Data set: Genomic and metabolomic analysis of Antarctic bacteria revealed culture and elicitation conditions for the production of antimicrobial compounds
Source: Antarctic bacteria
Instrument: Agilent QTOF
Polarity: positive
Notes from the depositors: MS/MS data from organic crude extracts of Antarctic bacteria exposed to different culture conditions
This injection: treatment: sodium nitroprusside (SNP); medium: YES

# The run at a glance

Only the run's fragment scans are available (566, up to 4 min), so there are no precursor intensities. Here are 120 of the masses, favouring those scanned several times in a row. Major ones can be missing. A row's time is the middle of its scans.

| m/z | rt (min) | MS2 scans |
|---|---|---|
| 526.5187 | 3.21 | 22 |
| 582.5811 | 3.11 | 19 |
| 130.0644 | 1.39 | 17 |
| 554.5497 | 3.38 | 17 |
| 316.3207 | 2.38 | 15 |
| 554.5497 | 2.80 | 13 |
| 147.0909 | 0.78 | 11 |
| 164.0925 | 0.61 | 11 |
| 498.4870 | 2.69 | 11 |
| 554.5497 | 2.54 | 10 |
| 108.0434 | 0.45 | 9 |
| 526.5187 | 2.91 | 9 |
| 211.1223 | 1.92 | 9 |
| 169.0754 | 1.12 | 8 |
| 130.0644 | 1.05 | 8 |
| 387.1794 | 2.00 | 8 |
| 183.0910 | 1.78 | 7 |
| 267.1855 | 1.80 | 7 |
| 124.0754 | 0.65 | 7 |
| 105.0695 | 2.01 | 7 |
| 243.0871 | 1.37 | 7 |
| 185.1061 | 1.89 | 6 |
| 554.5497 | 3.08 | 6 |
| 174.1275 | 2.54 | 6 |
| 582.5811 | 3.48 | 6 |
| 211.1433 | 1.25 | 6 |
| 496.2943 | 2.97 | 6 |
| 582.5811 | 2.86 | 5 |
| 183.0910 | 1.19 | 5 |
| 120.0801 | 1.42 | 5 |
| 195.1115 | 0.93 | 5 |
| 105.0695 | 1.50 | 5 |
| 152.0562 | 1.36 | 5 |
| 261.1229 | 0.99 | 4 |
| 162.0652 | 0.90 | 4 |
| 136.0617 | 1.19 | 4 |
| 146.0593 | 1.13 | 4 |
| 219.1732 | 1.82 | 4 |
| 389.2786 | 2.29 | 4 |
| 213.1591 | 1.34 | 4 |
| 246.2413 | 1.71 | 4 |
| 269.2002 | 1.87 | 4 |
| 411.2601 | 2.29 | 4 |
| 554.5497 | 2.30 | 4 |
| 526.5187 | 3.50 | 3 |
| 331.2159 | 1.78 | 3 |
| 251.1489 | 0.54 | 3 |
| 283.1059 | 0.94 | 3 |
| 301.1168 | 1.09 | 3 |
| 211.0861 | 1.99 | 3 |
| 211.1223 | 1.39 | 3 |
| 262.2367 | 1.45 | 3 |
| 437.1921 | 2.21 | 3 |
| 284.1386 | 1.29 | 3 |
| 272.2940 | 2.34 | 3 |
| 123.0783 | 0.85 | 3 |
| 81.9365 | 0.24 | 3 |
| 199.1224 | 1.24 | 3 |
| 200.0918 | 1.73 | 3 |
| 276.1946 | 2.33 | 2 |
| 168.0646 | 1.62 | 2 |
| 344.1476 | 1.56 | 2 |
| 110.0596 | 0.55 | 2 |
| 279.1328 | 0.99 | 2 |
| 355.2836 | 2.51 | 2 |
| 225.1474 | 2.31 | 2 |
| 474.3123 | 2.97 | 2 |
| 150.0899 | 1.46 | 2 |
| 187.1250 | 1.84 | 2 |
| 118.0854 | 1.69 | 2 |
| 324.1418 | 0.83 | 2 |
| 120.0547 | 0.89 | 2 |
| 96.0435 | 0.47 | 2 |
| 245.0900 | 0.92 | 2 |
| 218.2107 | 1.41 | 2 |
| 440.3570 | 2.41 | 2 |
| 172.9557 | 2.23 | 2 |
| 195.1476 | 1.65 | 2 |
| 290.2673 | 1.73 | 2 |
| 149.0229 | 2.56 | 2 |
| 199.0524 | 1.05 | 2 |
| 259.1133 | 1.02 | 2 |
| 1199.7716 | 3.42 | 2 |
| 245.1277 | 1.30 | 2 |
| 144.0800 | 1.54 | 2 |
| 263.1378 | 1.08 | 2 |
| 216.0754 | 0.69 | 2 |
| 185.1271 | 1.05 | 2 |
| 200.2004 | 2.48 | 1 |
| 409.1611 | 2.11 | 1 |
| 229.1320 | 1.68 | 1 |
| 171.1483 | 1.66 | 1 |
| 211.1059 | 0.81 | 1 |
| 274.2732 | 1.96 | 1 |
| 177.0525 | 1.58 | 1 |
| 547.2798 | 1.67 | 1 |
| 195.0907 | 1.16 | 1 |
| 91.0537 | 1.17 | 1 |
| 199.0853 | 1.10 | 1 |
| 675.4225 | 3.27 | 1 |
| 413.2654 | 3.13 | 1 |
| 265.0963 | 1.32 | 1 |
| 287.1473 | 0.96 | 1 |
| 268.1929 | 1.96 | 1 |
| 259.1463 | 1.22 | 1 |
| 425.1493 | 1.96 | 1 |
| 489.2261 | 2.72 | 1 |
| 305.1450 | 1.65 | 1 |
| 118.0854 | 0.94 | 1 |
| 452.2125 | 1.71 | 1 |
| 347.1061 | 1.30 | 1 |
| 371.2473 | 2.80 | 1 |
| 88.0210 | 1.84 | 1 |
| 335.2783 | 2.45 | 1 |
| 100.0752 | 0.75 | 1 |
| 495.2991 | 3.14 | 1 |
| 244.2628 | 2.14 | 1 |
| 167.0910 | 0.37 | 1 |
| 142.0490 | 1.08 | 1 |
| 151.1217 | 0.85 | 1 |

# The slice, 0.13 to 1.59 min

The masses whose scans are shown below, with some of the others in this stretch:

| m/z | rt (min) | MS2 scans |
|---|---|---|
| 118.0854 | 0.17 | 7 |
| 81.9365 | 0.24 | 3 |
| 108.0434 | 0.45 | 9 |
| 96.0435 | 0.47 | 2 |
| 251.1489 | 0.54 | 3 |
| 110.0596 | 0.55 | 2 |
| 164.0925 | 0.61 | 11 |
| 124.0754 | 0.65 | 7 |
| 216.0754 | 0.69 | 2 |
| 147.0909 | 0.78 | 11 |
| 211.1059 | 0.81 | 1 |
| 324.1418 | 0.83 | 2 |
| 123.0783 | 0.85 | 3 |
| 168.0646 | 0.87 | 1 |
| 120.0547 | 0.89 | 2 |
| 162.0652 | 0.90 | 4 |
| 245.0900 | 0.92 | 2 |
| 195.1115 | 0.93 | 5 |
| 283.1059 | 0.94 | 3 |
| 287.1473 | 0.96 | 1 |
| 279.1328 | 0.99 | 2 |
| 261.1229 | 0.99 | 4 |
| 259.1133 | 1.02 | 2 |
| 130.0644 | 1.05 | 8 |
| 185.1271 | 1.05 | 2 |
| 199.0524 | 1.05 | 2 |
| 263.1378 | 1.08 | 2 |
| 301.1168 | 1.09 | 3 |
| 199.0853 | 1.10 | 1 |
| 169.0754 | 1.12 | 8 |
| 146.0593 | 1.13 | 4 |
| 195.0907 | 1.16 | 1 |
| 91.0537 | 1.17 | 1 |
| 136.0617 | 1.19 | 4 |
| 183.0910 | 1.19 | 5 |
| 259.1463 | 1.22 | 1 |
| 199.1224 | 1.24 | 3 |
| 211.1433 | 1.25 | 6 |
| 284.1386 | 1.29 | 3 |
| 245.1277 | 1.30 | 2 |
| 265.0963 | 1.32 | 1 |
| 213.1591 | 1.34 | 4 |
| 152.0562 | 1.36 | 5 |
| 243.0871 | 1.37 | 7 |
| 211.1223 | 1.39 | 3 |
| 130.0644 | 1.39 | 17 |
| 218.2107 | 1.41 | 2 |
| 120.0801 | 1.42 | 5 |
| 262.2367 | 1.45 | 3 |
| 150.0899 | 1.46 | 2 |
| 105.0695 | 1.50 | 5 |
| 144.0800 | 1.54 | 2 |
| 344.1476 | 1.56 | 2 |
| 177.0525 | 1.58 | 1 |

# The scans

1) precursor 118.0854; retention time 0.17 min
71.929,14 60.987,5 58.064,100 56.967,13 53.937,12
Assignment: Composition C5H12NO2+; not identified further.
Peak formulas, by exact mass:
58.064: C3H8N+ loss of C2H4O2

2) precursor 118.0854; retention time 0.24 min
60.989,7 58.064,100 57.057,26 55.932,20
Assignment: Composition C5H12NO2+; not identified further.
Peak formulas, by exact mass:
58.064: C3H8N+ loss of C2H4O2

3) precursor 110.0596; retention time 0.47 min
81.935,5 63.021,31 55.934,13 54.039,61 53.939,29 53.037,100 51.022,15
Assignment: Composition C6H8NO+; not identified further.
Peak formulas, by exact mass:
51.022: C4H3+ loss of C2H5NO
53.037: C4H5+ loss of C2H3NO
63.021: C5H3+ loss of CH5NO

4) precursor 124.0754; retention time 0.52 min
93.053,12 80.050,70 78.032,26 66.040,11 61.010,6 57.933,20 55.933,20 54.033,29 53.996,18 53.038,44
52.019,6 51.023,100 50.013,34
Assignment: Ion C7H10NO+, likely [M+H]+ of C7H9NO; structure open. Likely class: Pyridines and derivatives.
Peak formulas, by exact mass:
51.023: C4H3+ loss of C3H7NO
53.038: C4H5+ loss of C3H5NO
53.996: C2NO+ loss of C5H10
54.033: C3H4N+ loss of C4H6O
78.032: C5H4N+ loss of C2H6O
80.050: C5H6N+ loss of C2H4O

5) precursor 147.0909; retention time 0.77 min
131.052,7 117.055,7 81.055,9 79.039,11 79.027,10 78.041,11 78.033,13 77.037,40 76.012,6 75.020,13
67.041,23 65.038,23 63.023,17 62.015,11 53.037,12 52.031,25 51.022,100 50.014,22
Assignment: Ion C9H11N2+, likely [M+H]+ of C9H10N2; structure open.
Possible structures for C9H10N2 [M+H]+ (probability):
Dimethylbenzimidazole, Cc1cc2nc[nH]c2cc1C 12%
not listed 88%
Peak formulas, by exact mass:
51.022: C4H3+ loss of C5H8N2
53.037: C4H5+ loss of C5H6N2
63.023: C5H3+ loss of C4H8N2
65.038: C5H5+ loss of C4H6N2
77.037: C6H5+ loss of C3H6N2
78.033: C5H4N+ loss of C4H7N

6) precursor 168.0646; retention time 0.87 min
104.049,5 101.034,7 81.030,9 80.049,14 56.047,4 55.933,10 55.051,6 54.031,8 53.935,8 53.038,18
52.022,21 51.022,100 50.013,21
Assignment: Ion C8H10NO3+, likely [M+H]+ of C8H9NO3; structure open.
Peak formulas, by exact mass:
51.022: C4H3+ loss of C4H7NO3
53.038: C4H5+ loss of C4H5NO3
80.049: C5H6N+ loss of C3H4O3
104.049: C7H6N+ loss of CH2O2 + H2O

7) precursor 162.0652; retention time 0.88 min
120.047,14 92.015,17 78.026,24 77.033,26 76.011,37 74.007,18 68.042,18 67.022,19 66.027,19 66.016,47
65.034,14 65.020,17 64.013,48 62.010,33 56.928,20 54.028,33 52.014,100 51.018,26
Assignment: Composition C8H8N3O+; not identified further. This scan alone may not settle the call. Some main peaks are unassigned, so the spectrum may be mixed.

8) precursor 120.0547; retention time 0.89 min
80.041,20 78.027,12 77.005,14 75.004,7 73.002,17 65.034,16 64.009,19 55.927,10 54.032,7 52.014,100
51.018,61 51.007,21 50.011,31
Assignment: Composition C6H6N3+; not identified further. This scan alone may not settle the call. Some main peaks are unassigned, so the spectrum may be mixed.

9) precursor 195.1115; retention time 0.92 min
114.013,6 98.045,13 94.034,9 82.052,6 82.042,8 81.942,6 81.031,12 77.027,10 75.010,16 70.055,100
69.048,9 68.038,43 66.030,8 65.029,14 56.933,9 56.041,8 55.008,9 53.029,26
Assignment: Best ion formula, uncertain: C10H15N2O2+. This scan alone may not settle the call. Some main peaks are unassigned, so the spectrum may be mixed.

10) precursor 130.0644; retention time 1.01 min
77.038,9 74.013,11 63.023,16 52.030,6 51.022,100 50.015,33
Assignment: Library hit: Quinoline; C9H7N; [M+H]+; c1ccc2ncccc2c1. No standard was run, so an isomer is possible.
Peak formulas, by exact mass:
51.022: C4H3+ loss of C5H5N
63.023: C5H3+ loss of C4H5N
77.038: C6H5+ phenyl

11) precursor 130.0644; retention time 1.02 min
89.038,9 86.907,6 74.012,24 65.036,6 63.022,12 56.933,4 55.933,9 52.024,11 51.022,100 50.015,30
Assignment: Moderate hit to Quinoline, c1ccc2ncccc2c1; C9H7N as [M+H]+. The formula is firmer than the structure.
Peak formulas, by exact mass:
51.022: C4H3+ loss of C5H5N
63.022: C5H3+ loss of C4H5N

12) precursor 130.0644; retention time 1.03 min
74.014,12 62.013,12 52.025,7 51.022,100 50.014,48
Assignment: Neutral formula C9H7N ([M+H]+); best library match Quinoline, SMILES c1ccc2ncccc2c1. Regioisomers cannot be ruled out by MS2.
Peak formulas, by exact mass:
51.022: C4H3+ loss of C5H5N

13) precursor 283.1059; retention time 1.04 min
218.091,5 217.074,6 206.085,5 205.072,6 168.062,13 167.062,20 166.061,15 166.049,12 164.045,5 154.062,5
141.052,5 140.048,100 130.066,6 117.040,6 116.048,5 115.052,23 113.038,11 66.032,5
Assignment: Ion C16H15N2O3+, likely [M+H]+ of C16H14N2O3; structure open. Likely class: Harmala alkaloids.
Possible structures for C16H14N2O3 [M+H]+ (probability):
COC(=O)CCC(=O)c1nccc2c1[nH]c1ccccc12 (in silico) 6%
O=C(O)CCCC(=O)c1nccc2c1[nH]c1ccccc12 (in silico) 4%
not listed 90%
Peak formulas, by exact mass:
113.038: C9H5+ loss of C7H10N2O3
116.048: C8H6N+ loss of C8H9NO3
130.066: C9H8N+ loss of C7H7NO3
140.048: C10H6N+ loss of C6H9NO3
166.049: C8H8NO3+ loss of C8H7N
217.074: C15H9N2+

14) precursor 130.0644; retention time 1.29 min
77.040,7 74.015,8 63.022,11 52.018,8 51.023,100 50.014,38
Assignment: Level 2: Quinoline | C9H7N | [M+H]+ | c1ccc2ncccc2c1 No standard was run, so an isomer is possible.
Peak formulas, by exact mass:
51.023: C4H3+ loss of C5H5N
63.022: C5H3+ loss of C4H5N

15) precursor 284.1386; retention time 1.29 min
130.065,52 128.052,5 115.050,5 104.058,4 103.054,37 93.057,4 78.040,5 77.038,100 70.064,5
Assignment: Tentative: cyclo(L-Trp-L-Pro) (C16H17N3O2, [M+H]+), O=C1NC(Cc2c[nH]c3ccccc23)C(=O)N2CCCC12, or a close isomer.
Peak formulas, by exact mass:
70.064: C4H8N+
77.038: C6H5+
103.054: C8H7+ loss of C8H11N3O2
115.050: C4H7N2O2+ loss of C12H11N
130.065: C9H8N+ loss of C7H10N2O2

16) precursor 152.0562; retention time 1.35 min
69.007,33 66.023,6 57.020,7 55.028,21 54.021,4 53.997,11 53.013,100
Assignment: Composition C5H6N5O+; not identified further.
Peak formulas, by exact mass:
53.013: C2HN2+ loss of C3H5N3O
53.997: C2NO+ loss of C3H6N4
55.028: C2H3N2+ loss of C3H3N3O
69.007: C2HN2O+ loss of C3H5N3

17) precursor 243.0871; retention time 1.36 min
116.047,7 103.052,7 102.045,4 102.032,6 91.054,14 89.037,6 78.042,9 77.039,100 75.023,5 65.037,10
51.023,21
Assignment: Formula C12H10N4O2, ion [M+H]+. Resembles lumichrome (Cc1cc2nc3[nH]c(=O)[nH]c(=O)c3nc2cc1C) but not peak for peak; possibly an isomer.
Peak formulas, by exact mass:
51.023: C4H3+ loss of C8H8N4O2
77.039: C6H5+ loss of C6H6N4O2
89.037: C7H5+ loss of C5H6N4O2
91.054: C7H7+ loss of C5H4N4O2
102.032: C7H4N+ loss of C5H7N3O2
103.052: C8H7+ loss of C4H4N4O2

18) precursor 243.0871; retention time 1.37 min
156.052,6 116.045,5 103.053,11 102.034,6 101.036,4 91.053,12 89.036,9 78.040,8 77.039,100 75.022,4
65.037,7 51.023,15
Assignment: lumichrome, C12H10N4O2, [M+H]+, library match (level 2). SMILES Cc1cc2nc3[nH]c(=O)[nH]c(=O)c3nc2cc1C Stereochemistry is not determined.
Peak formulas, by exact mass:
51.023: C4H3+ loss of C8H8N4O2
65.037: C5H5+ loss of C7H6N4O2
77.039: C6H5+ phenyl
91.053: C7H7+ loss of C5H4N4O2
101.036: C3H5N2O2+ loss of C9H6N2
102.034: C7H4N+ loss of C5H7N3O2
103.053: C8H7+ loss of C4H4N4O2
116.045: C3H6N3O2+ loss of C9H5N

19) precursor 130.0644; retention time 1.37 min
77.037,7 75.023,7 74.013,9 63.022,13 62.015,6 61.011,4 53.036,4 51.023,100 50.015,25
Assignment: Putatively Quinoline (C9H7N, [M+H]+): c1ccc2ncccc2c1.
Peak formulas, by exact mass:
51.023: C4H3+ loss of C5H5N
63.022: C5H3+ loss of C4H5N
77.037: C6H5+ phenyl

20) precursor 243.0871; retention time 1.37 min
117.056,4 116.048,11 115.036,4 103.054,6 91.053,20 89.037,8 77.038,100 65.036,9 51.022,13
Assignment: [M+H]+ of lumichrome (C12H10N4O2); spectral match. Cc1cc2nc3[nH]c(=O)[nH]c(=O)c3nc2cc1C.
Peak formulas, by exact mass:
51.022: C4H3+ loss of C8H8N4O2
77.038: C6H5+ phenyl
89.037: C7H5+ loss of C5H6N4O2
91.053: C7H7+ loss of C5H4N4O2
103.054: C8H7+ loss of C4H4N4O2
116.048: C8H6N+ loss of C4H5N3O2

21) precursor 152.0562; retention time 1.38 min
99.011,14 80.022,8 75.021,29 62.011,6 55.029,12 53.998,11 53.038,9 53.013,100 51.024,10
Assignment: Composition C5H6N5O+; not identified further.
Peak formulas, by exact mass:
53.013: C2HN2+ loss of C3H5N3O
53.998: C2NO+ loss of C3H6N4
55.029: C2H3N2+ loss of C3H3N3O

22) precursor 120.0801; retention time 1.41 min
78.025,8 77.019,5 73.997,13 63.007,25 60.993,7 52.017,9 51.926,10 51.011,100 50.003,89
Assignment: Composition C8H10N+; not identified further.
Peak formulas, by exact mass:
50.003: C3N+ loss of C5H10
52.017: C3H2N+ loss of C5H8

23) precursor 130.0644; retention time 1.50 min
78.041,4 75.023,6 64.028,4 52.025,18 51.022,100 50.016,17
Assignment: [M+H]+ of C9H7N. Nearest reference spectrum Quinoline, c1ccc2ncccc2c1; the fit is partial, so an isomer is as likely.
Peak formulas, by exact mass:
51.022: C4H3+ loss of C5H5N

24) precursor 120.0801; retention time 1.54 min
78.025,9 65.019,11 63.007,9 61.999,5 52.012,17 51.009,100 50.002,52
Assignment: Composition C8H10N+; not identified further.
Peak formulas, by exact mass:
50.002: C3N+ loss of C5H10

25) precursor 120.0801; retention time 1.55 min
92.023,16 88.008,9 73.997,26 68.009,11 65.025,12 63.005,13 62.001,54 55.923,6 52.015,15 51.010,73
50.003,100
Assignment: Composition C8H10N+; not identified further.
Peak formulas, by exact mass:
50.003: C3N+ loss of C5H10
62.001: C4N+ loss of C4H10

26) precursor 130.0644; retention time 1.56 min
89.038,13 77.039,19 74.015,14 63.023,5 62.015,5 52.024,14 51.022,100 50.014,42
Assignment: Quinoline, C9H7N, [M+H]+, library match (level 2). SMILES c1ccc2ncccc2c1.
Peak formulas, by exact mass:
51.022: C4H3+ loss of C5H5N
63.023: C5H3+ loss of C4H5N
77.039: C6H5+ phenyl

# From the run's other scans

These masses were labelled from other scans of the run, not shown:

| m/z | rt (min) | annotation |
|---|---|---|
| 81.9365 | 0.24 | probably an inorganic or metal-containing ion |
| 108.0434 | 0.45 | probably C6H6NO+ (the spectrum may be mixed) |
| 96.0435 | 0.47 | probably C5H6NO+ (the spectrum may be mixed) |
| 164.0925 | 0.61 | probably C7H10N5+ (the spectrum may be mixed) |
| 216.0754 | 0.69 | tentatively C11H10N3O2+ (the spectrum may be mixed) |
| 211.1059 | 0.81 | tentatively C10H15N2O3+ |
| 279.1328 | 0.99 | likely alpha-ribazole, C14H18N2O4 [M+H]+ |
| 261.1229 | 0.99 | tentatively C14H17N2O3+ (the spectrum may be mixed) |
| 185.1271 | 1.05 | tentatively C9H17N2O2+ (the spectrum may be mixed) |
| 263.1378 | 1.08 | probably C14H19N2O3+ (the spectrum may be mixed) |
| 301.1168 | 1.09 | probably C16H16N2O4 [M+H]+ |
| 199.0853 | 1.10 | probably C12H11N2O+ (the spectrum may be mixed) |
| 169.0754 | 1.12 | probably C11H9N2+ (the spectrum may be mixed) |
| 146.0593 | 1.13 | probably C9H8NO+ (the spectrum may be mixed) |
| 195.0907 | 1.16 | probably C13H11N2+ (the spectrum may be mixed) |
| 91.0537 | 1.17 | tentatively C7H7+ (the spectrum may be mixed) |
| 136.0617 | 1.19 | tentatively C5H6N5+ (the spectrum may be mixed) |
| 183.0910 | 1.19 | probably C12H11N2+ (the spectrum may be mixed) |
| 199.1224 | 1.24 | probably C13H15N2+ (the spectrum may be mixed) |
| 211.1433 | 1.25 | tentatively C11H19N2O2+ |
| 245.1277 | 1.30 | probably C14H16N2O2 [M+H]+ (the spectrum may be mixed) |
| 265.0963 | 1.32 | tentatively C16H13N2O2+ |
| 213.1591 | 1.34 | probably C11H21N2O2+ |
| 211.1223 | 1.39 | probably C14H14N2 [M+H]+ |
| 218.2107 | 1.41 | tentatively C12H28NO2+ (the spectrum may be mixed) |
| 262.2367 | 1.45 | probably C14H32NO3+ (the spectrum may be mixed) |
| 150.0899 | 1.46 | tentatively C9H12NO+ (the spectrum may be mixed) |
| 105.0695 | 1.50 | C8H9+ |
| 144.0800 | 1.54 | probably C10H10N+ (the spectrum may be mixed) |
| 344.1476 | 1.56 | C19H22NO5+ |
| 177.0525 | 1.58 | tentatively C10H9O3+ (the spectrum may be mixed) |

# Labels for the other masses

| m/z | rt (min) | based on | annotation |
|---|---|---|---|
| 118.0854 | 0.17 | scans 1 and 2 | C5H12NO2+ |
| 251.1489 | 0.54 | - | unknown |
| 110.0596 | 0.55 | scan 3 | C6H8NO+ |
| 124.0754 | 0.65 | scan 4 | probably C7H9NO [M+H]+ |
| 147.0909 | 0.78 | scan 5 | probably C9H10N2 [M+H]+ |
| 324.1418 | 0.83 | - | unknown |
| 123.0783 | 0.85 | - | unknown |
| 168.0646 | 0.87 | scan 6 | probably C8H9NO3 [M+H]+ |
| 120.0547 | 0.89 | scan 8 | probably C6H6N3+ (the spectrum may be mixed) |
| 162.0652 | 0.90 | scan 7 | probably C8H8N3O+ (the spectrum may be mixed) |
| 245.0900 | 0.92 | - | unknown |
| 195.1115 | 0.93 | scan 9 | tentatively C10H15N2O2+ (the spectrum may be mixed) |
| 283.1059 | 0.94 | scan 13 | probably C16H14N2O3 [M+H]+ |
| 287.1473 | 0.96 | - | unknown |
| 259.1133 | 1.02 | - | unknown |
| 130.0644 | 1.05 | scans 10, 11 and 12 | putatively Quinoline, C9H7N [M+H]+ |
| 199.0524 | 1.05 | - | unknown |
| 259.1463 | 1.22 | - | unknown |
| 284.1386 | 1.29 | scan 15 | tentatively cyclo(L-Trp-L-Pro) or an isomer, C16H17N3O2 [M+H]+ |
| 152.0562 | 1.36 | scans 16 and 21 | C5H6N5O+ |
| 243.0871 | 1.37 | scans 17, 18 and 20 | putatively lumichrome, C12H10N4O2 [M+H]+ |
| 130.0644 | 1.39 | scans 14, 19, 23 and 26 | putatively Quinoline, C9H7N [M+H]+ |
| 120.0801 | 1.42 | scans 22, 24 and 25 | C8H10N+ |